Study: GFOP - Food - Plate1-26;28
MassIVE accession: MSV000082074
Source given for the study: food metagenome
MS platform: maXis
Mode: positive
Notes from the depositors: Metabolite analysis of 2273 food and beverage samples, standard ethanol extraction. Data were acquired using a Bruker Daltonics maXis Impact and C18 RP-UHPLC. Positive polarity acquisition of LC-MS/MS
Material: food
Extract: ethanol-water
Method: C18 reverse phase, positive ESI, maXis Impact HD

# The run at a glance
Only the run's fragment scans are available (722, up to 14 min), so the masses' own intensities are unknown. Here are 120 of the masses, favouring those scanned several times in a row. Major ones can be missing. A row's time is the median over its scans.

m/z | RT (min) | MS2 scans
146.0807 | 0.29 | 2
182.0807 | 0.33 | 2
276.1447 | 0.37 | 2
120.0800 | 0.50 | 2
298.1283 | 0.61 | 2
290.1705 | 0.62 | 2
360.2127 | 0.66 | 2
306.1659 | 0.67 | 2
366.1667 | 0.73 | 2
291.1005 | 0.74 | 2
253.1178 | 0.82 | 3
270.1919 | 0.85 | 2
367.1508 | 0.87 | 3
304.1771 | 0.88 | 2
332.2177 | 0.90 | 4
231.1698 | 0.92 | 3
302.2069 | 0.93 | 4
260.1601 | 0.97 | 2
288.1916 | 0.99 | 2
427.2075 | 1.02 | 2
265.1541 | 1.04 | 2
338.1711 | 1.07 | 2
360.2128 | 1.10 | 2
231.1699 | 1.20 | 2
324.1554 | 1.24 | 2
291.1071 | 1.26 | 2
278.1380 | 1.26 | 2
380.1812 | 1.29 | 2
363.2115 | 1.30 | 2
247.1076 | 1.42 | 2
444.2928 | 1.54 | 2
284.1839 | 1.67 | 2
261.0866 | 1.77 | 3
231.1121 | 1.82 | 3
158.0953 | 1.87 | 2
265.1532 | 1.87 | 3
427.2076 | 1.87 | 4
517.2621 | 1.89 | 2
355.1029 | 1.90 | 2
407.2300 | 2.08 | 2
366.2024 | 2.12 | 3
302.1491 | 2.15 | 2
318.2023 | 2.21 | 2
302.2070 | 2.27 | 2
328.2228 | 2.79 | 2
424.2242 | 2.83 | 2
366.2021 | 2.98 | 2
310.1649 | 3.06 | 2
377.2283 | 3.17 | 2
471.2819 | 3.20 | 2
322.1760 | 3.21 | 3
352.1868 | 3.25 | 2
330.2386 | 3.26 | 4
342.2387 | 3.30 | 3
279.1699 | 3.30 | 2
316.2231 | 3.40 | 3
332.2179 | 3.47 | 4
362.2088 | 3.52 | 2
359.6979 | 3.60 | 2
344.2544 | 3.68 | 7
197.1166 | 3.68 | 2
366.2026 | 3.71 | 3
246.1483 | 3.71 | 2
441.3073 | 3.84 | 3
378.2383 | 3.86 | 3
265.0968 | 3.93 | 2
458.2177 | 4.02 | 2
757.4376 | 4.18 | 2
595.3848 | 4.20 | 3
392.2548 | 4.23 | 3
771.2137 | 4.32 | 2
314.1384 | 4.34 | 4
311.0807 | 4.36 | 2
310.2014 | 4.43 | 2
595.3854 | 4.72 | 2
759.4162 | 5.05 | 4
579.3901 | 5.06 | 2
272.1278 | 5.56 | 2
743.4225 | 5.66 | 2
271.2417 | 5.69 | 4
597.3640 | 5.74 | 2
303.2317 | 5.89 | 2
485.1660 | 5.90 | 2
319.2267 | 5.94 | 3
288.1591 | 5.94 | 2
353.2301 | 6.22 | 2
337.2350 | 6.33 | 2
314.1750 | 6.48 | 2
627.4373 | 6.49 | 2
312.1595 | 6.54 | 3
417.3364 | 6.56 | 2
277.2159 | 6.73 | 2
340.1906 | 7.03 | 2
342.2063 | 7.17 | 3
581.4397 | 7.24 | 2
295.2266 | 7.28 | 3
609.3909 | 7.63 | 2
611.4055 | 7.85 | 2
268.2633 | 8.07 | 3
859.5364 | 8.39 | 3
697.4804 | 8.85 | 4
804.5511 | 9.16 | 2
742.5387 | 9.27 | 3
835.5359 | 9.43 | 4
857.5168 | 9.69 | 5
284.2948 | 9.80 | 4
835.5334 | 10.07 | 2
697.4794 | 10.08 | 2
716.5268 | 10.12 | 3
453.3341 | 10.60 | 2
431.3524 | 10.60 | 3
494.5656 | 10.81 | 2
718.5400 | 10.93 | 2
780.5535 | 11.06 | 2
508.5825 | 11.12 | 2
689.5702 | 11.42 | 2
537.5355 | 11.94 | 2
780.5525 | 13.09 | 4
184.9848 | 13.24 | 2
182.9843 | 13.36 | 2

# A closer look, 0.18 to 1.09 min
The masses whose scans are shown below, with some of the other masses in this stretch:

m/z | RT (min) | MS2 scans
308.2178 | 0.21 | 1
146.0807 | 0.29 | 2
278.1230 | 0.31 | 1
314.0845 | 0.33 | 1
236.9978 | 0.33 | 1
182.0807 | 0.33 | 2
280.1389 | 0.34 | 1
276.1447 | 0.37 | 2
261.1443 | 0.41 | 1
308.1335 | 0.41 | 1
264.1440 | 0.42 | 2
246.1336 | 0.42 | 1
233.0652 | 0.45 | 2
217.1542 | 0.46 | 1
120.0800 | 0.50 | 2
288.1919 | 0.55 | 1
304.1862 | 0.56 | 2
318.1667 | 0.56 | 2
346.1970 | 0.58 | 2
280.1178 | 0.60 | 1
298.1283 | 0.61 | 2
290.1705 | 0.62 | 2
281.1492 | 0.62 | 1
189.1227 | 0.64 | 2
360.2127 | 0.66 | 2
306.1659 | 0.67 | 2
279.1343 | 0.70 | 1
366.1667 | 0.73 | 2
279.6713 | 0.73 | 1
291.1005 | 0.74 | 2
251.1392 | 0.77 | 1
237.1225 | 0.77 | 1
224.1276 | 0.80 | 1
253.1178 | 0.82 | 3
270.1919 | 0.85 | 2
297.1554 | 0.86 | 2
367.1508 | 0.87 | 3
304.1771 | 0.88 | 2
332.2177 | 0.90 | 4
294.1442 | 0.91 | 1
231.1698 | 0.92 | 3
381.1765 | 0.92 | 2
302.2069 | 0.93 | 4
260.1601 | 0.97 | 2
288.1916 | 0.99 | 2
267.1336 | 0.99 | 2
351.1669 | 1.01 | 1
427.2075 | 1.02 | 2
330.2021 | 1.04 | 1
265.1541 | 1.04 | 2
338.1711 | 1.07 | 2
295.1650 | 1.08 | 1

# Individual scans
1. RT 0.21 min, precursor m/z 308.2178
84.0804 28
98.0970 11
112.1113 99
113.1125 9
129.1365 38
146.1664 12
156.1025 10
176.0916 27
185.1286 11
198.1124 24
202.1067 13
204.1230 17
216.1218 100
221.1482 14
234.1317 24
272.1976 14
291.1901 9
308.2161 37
Likely formula C13H29N3O5 ([M+H]+, ion C13H30N3O5+). Likely class: Organooxygen compounds.

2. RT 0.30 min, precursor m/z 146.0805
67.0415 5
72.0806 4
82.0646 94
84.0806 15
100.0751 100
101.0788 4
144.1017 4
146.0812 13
Likely formula C6H11NO3 ([M+H]+, ion C6H12NO3+). Likely class: Carboxylic acids and derivatives.
Chance of each structure for C6H11NO3 [M+H]+:
CN1CC(O)CC1C(=O)O (30%)
O=C(O)C1CCC(O)CN1 (9%)
something else (61%)

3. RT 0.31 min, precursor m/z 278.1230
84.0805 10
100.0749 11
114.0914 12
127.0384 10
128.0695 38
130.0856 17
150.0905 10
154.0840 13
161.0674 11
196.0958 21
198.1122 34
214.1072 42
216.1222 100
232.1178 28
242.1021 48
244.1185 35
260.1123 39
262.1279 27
Likely formula C11H19NO7 ([M+H]+, ion C11H20NO7+). Likely class: Carboxylic acids and derivatives.
Chance of each structure for C11H19NO7 [M+H]+:
O=C(CN1CCCC1C(=O)O)C(O)C(O)C(O)CO (25%)
O=C(O)C1CCCN1CC1(O)OCC(O)C(O)C1O (12%)
N-(1-Deoxy-1-fructosyl)proline, O=C(O)C1CCCN1CC1(O)OC(CO)C(O)C1O (7%)
O=C(O)C1CCCN1C1C(O)OC(CO)C(O)C1O (5%)
something else (51%)

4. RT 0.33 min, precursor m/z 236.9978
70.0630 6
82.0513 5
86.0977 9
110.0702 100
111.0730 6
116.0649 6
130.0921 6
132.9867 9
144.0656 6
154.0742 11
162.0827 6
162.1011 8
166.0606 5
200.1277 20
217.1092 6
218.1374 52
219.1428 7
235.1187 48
No formula scored well. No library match.

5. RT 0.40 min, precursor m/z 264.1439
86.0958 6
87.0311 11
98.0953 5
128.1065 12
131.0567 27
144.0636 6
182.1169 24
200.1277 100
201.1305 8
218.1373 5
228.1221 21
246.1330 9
Likely formula C11H21NO6 ([M+H]+, ion C11H22NO6+). Likely class: Carboxylic acids and derivatives.
Chance of each structure for C11H21NO6 [M+H]+:
CC(C)CC(NCC(=O)C(O)C(O)CO)C(=O)O (19%)
CC(C)CC(NCC1(O)OCC(O)C1O)C(=O)O (in silico) (16%)
something else (65%)

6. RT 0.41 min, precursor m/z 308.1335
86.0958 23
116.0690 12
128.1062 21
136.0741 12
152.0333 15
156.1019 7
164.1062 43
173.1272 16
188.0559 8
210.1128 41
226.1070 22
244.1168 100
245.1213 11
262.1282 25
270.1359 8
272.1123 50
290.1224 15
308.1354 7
Likely formula C12H21NO8 ([M+H]+, ion C12H22NO8+). Likely class: Carboxylic acids and derivatives.
Chance of each structure for C12H21NO8 [M+H]+:
CC(C)CC(NC(=O)C1OC(O)C(O)C(O)C1O)C(=O)O (in silico) (17%)
CC(C)CC(NC(=O)C(O)C(O)C(O)C(O)C=O)C(=O)O (in silico) (4%)
something else (79%)

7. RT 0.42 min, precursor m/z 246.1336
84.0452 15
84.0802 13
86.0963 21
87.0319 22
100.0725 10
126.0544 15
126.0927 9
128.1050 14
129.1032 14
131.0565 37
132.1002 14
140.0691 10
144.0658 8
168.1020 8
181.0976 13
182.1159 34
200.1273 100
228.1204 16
Elutes with scan 5, and together they fit one molecule, C11H21NO6, as [M+H]+ there and [M+H-H2O]+ here. The ion is then C11H20NO5+.

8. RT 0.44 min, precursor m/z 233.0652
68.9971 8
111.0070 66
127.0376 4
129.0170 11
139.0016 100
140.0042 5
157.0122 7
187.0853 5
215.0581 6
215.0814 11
Tentative composition C9H13O7+. Likely class: Carboxylic acids and derivatives.
Chance of each structure for C9H12O7 [M+H]+:
2-hydroxy-2-(2-oxo-2-prop-2-enoxyethyl)butanedioic acid, C=CCOC(=O)CC(O)(CC(=O)O)C(=O)O (10%)
8-hydroxy-6,10-dioxo-1,5-dioxecane-8-carboxylic acid, O=C1CC(O)(C(=O)O)CC(=O)OCCCO1 (5%)
something else (85%)

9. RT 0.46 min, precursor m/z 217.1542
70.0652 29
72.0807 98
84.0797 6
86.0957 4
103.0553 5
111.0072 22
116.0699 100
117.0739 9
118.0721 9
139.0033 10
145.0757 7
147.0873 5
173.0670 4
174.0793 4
Likely formula C10H20N2O3 ([M+H]+, ion C10H21N2O3+). Likely class: Carboxylic acids and derivatives.
Chance of each structure for C10H20N2O3 [M+H]+:
Valylvaline, CC(C)C(N)C(=O)NC(C(=O)O)C(C)C (16%)
something else (84%)

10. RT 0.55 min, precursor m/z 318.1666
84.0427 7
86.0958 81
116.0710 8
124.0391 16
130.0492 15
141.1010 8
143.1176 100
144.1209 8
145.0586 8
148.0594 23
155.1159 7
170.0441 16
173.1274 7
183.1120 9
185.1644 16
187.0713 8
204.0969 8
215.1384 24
Likely formula C13H23N3O6 ([M+H]+, ion C13H24N3O6+). Likely class: Polypeptides.

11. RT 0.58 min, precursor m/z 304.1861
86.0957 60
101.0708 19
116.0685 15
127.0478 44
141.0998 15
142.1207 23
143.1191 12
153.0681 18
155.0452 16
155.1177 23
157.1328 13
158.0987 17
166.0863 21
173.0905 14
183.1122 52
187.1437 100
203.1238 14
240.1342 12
Tentative composition C13H26N3O5+.
Chance of each structure for C13H25N3O5 [M+H]+:
Ala-Thr-Leu, CC(C)CC(NC(=O)C(NC(=O)C(C)N)C(C)O)C(=O)O (5%)
Ala-Leu-Thr, CC(C)CC(NC(=O)C(C)N)C(=O)NC(C(=O)O)C(C)O (4%)
Thr-Ile-Ala, CCC(C)C(NC(=O)C(N)C(C)O)C(=O)NC(C)C(=O)O (3%)
something else (88%)

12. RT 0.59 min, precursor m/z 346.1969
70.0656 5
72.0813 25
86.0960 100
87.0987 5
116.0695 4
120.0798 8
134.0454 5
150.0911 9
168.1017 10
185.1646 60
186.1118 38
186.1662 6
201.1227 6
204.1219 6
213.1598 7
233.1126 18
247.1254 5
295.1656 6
[M+H]+ of C15H27N3O6; a weak lead is Leu-Asp-Val, CC(C)CC(N)C(=O)NC(CC(=O)O)C(=O)NC(C(=O)O)C(C)C or something close to it.

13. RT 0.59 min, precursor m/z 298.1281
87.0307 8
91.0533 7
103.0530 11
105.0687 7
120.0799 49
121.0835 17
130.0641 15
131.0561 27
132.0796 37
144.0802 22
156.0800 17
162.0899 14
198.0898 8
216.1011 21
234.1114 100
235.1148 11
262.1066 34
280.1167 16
Likely formula C14H19NO6 ([M+H]+, ion C14H20NO6+). Likely class: Carboxylic acids and derivatives.
Chance of each structure for C14H19NO6 [M+H]+:
O=C(O)C(Cc1ccccc1)NCC1(O)OCC(O)C1O (28%)
O=CC(NC(Cc1ccccc1)C(=O)O)C(O)C(O)CO (in silico) (5%)
O=C(O)C(Cc1ccccc1)N=CC(O)C(O)C(O)CO (in silico) (3%)
something else (64%)

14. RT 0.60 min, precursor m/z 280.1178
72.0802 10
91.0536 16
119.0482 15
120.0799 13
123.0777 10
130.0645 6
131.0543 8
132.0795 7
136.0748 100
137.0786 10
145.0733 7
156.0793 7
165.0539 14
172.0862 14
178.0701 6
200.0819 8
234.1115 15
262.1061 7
The ion is C14H18NO5+. Likely class: Carboxylic acids and derivatives.

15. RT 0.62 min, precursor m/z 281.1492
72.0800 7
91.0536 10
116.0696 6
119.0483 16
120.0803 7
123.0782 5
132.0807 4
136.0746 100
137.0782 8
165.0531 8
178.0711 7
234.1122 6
Likely formula C14H20N2O4 ([M+H]+, ion C14H21N2O4+). Likely class: Carboxylic acids and derivatives.
Chance of each structure for C14H20N2O4 [M+H]+:
CCCC(N)C(=O)NC(Cc1ccc(O)cc1)C(=O)O (11%)
Tyrosyl-Valine, CC(C)C(NC(=O)C(N)Cc1ccc(O)cc1)C(=O)O (5%)
CCC(CN)C(=O)NC(Cc1ccc(O)cc1)C(=O)O (3%)
something else (81%)

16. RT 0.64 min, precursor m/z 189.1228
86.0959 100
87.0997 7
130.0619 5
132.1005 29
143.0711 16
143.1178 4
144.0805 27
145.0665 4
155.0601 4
[M+H]+ of C8H16N2O3; a weak lead is Gly-Leu, CC(C)CC(NC(=O)CN)C(=O)O or something close to it. Likely class: Carboxylic acids and derivatives.
Chance of each structure for C8H16N2O3 [M+H]+:
Gly-Leu, CC(C)CC(NC(=O)CN)C(=O)O (47%)
Gly-Ile, CCC(C)C(NC(=O)CN)C(=O)O (3%)
something else (50%)

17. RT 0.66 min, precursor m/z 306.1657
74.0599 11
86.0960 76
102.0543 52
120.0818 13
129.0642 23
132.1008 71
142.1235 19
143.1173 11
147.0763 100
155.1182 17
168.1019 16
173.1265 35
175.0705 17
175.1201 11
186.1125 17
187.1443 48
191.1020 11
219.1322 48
Likely formula C12H23N3O6 ([M+H]+, ion C12H24N3O6+). Likely class: Polypeptides.
Chance of each structure for C12H23N3O6 [M+H]+:
Ser-Ser-Leu, CC(C)CC(NC(=O)C(CO)NC(=O)C(N)CO)C(=O)O (49%)
Ser-Ser-Ile, CCC(C)C(NC(=O)C(CO)NC(=O)C(N)CO)C(=O)O (10%)
something else (41%)

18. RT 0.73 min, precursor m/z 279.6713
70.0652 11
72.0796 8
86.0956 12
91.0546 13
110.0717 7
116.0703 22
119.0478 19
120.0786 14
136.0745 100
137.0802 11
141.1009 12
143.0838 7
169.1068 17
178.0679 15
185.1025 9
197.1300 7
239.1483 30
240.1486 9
Low-mass fragments fit 72.0796 C4H10N+, 70.0652 C4H8N+. No formula scored well. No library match.

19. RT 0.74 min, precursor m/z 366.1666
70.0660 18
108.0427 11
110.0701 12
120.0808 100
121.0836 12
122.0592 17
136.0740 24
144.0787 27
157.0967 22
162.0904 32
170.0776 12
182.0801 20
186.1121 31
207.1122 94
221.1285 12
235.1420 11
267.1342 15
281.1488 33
Low-mass fragments fit 120.0808 C8H10N+, 110.0701 C5H8N3+. No formula scored well. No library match.

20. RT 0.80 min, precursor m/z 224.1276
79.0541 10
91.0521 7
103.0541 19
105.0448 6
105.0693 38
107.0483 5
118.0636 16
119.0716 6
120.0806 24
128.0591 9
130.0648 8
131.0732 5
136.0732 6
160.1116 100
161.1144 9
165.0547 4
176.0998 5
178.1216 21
The ion is C12H18NO3+.

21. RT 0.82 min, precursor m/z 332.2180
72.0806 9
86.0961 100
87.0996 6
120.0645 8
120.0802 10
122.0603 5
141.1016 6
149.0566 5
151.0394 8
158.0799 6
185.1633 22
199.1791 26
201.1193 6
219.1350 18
Likely formula C15H29N3O5 ([M+H]+, ion C15H30N3O5+). Likely class: Polypeptides.
Chance of each structure for C15H29N3O5 [M+H]+:
Ile-Val-Thr, CCC(C)C(N)C(=O)NC(C(=O)NC(C(=O)O)C(C)O)C(C)C (25%)
Leu-Val-Thr, CC(C)CC(N)C(=O)NC(C(=O)NC(C(=O)O)C(C)O)C(C)C (21%)
something else (54%)

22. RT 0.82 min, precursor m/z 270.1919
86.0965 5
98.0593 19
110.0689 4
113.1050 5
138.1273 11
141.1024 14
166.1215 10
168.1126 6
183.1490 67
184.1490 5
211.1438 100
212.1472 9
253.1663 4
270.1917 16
Likely formula C12H23N5O2 ([M+H]+, ion C12H24N5O2+). Likely class: Carboxylic acids and derivatives.
Chance of each structure for C12H23N5O2 [M+H]+:
cyclo(L-Leu-Arg), CC(C)CC1NC(=O)C(CCCNC(=N)N)NC1=O (44%)
CCC(C)C1NC(=O)C(CCCNC(=N)N)NC1=O (in silico) (7%)
something else (49%)

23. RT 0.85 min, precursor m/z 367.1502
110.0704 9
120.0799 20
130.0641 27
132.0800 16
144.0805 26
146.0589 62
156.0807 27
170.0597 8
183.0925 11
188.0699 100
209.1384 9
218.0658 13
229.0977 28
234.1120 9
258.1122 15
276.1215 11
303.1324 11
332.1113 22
Level 3: C17H22N2O7 | [M+H]+ | 1-beta-D-Glucopyranosyl-L-tryptophan or isomer | NC(Cc1cn(C2OC(CO)C(O)C(O)C2O)c2ccccc12)C(=O)O. (Nucleoside and nucleotide analogues)

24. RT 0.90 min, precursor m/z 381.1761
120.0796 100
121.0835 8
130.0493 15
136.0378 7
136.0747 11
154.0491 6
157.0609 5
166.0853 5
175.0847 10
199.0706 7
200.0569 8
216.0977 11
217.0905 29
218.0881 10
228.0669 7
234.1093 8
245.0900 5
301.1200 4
Likely formula C17H24N4O6 ([M+H]+, ion C17H25N4O6+).

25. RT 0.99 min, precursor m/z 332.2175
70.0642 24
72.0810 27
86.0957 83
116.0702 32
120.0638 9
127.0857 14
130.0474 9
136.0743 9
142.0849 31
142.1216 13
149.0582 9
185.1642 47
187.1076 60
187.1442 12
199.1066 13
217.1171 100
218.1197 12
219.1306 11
Likely formula C15H29N3O5 ([M+H]+, ion C15H30N3O5+).
Chance of each structure for C15H29N3O5 [M+H]+:
Leu-Thr-Val, CC(C)CC(N)C(=O)NC(C(=O)NC(C(=O)O)C(C)C)C(C)O (12%)
Leu-Val-Thr, CC(C)CC(N)C(=O)NC(C(=O)NC(C(=O)O)C(C)O)C(C)C (12%)
CC(C)CC(N)C(=O)NC(C(=O)NC(CCO)C(=O)O)C(C)C (in silico) (5%)
Ile-Val-Thr, CCC(C)C(N)C(=O)NC(C(=O)NC(C(=O)O)C(C)O)C(C)C (3%)
something else (68%)

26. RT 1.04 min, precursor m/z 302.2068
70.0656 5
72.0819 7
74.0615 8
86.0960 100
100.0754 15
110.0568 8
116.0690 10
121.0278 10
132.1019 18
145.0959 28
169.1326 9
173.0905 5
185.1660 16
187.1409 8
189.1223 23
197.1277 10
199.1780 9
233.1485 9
Likely formula C14H27N3O4 ([M+H]+, ion C14H28N3O4+).

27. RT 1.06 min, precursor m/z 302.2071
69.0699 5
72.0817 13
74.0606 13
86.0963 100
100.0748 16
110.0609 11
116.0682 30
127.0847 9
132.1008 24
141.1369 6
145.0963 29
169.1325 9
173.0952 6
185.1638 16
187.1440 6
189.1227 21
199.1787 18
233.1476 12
Likely formula C14H27N3O4 ([M+H]+, ion C14H28N3O4+). A better scan would help confirm this.

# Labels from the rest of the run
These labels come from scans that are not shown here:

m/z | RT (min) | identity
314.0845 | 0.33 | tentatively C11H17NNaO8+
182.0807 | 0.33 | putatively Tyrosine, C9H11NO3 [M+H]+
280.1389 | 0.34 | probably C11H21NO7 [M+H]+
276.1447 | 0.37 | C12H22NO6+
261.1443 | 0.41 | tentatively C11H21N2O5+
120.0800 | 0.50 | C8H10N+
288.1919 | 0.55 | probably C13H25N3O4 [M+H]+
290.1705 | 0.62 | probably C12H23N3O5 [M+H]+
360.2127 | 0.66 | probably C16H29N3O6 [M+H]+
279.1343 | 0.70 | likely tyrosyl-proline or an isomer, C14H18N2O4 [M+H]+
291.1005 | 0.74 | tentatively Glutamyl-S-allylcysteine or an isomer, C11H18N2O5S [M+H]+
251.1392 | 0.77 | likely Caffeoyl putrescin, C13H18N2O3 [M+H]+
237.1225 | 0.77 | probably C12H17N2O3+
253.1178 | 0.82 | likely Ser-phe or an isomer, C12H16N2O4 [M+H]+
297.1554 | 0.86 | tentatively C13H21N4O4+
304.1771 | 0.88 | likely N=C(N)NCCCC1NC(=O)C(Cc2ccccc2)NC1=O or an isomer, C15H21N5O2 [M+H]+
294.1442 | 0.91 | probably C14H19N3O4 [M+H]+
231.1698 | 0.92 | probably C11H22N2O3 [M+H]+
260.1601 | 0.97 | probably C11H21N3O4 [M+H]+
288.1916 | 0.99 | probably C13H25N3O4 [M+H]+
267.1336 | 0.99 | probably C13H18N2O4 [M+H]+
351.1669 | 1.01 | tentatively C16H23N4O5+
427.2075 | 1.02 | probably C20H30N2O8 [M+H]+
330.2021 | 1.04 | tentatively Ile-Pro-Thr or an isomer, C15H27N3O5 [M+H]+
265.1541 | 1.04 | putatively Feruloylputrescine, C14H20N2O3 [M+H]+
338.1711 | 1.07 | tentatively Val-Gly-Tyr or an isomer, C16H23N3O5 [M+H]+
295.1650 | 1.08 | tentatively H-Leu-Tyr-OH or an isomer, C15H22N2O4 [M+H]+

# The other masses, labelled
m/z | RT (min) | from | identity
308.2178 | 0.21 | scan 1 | probably C13H29N3O5 [M+H]+
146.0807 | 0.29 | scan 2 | probably C6H11NO3 [M+H]+
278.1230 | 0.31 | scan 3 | probably C11H19NO7 [M+H]+
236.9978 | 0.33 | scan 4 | unassigned
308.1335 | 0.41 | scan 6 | probably C12H21NO8 [M+H]+
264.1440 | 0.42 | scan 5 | probably C11H21NO6 [M+H]+
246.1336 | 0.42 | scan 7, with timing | probably [M+H-H2O]+ of the molecule that gives 264.1440 (C11H21NO6)
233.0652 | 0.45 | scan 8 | tentatively C9H13O7+
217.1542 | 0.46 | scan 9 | probably C10H20N2O3 [M+H]+
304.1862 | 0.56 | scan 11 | tentatively C13H26N3O5+
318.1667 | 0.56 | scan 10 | probably C13H23N3O6 [M+H]+
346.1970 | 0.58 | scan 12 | tentatively Leu-Asp-Val or an isomer, C15H27N3O6 [M+H]+
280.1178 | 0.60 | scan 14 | C14H18NO5+
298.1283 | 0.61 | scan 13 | probably C14H19NO6 [M+H]+
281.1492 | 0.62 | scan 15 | probably C14H20N2O4 [M+H]+
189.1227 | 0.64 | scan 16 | tentatively Gly-Leu or an isomer, C8H16N2O3 [M+H]+
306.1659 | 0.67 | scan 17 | probably C12H23N3O6 [M+H]+
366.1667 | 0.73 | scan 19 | unassigned
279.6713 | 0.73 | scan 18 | unassigned
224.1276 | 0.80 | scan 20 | C12H18NO3+
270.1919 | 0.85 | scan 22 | probably C12H23N5O2 [M+H]+
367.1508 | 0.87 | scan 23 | tentatively 1-beta-D-Glucopyranosyl-L-tryptophan or an isomer, C17H22N2O7 [M+H]+
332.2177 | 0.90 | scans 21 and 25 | probably C15H29N3O5 [M+H]+
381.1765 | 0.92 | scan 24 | probably C17H24N4O6 [M+H]+
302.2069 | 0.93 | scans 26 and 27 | probably C14H27N3O4 [M+H]+

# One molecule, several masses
- At 0.42 min, 2 masses probably come from one molecule, C11H21NO6: 264.1440 [M+H]+ and 246.1336 [M+H-H2O]+.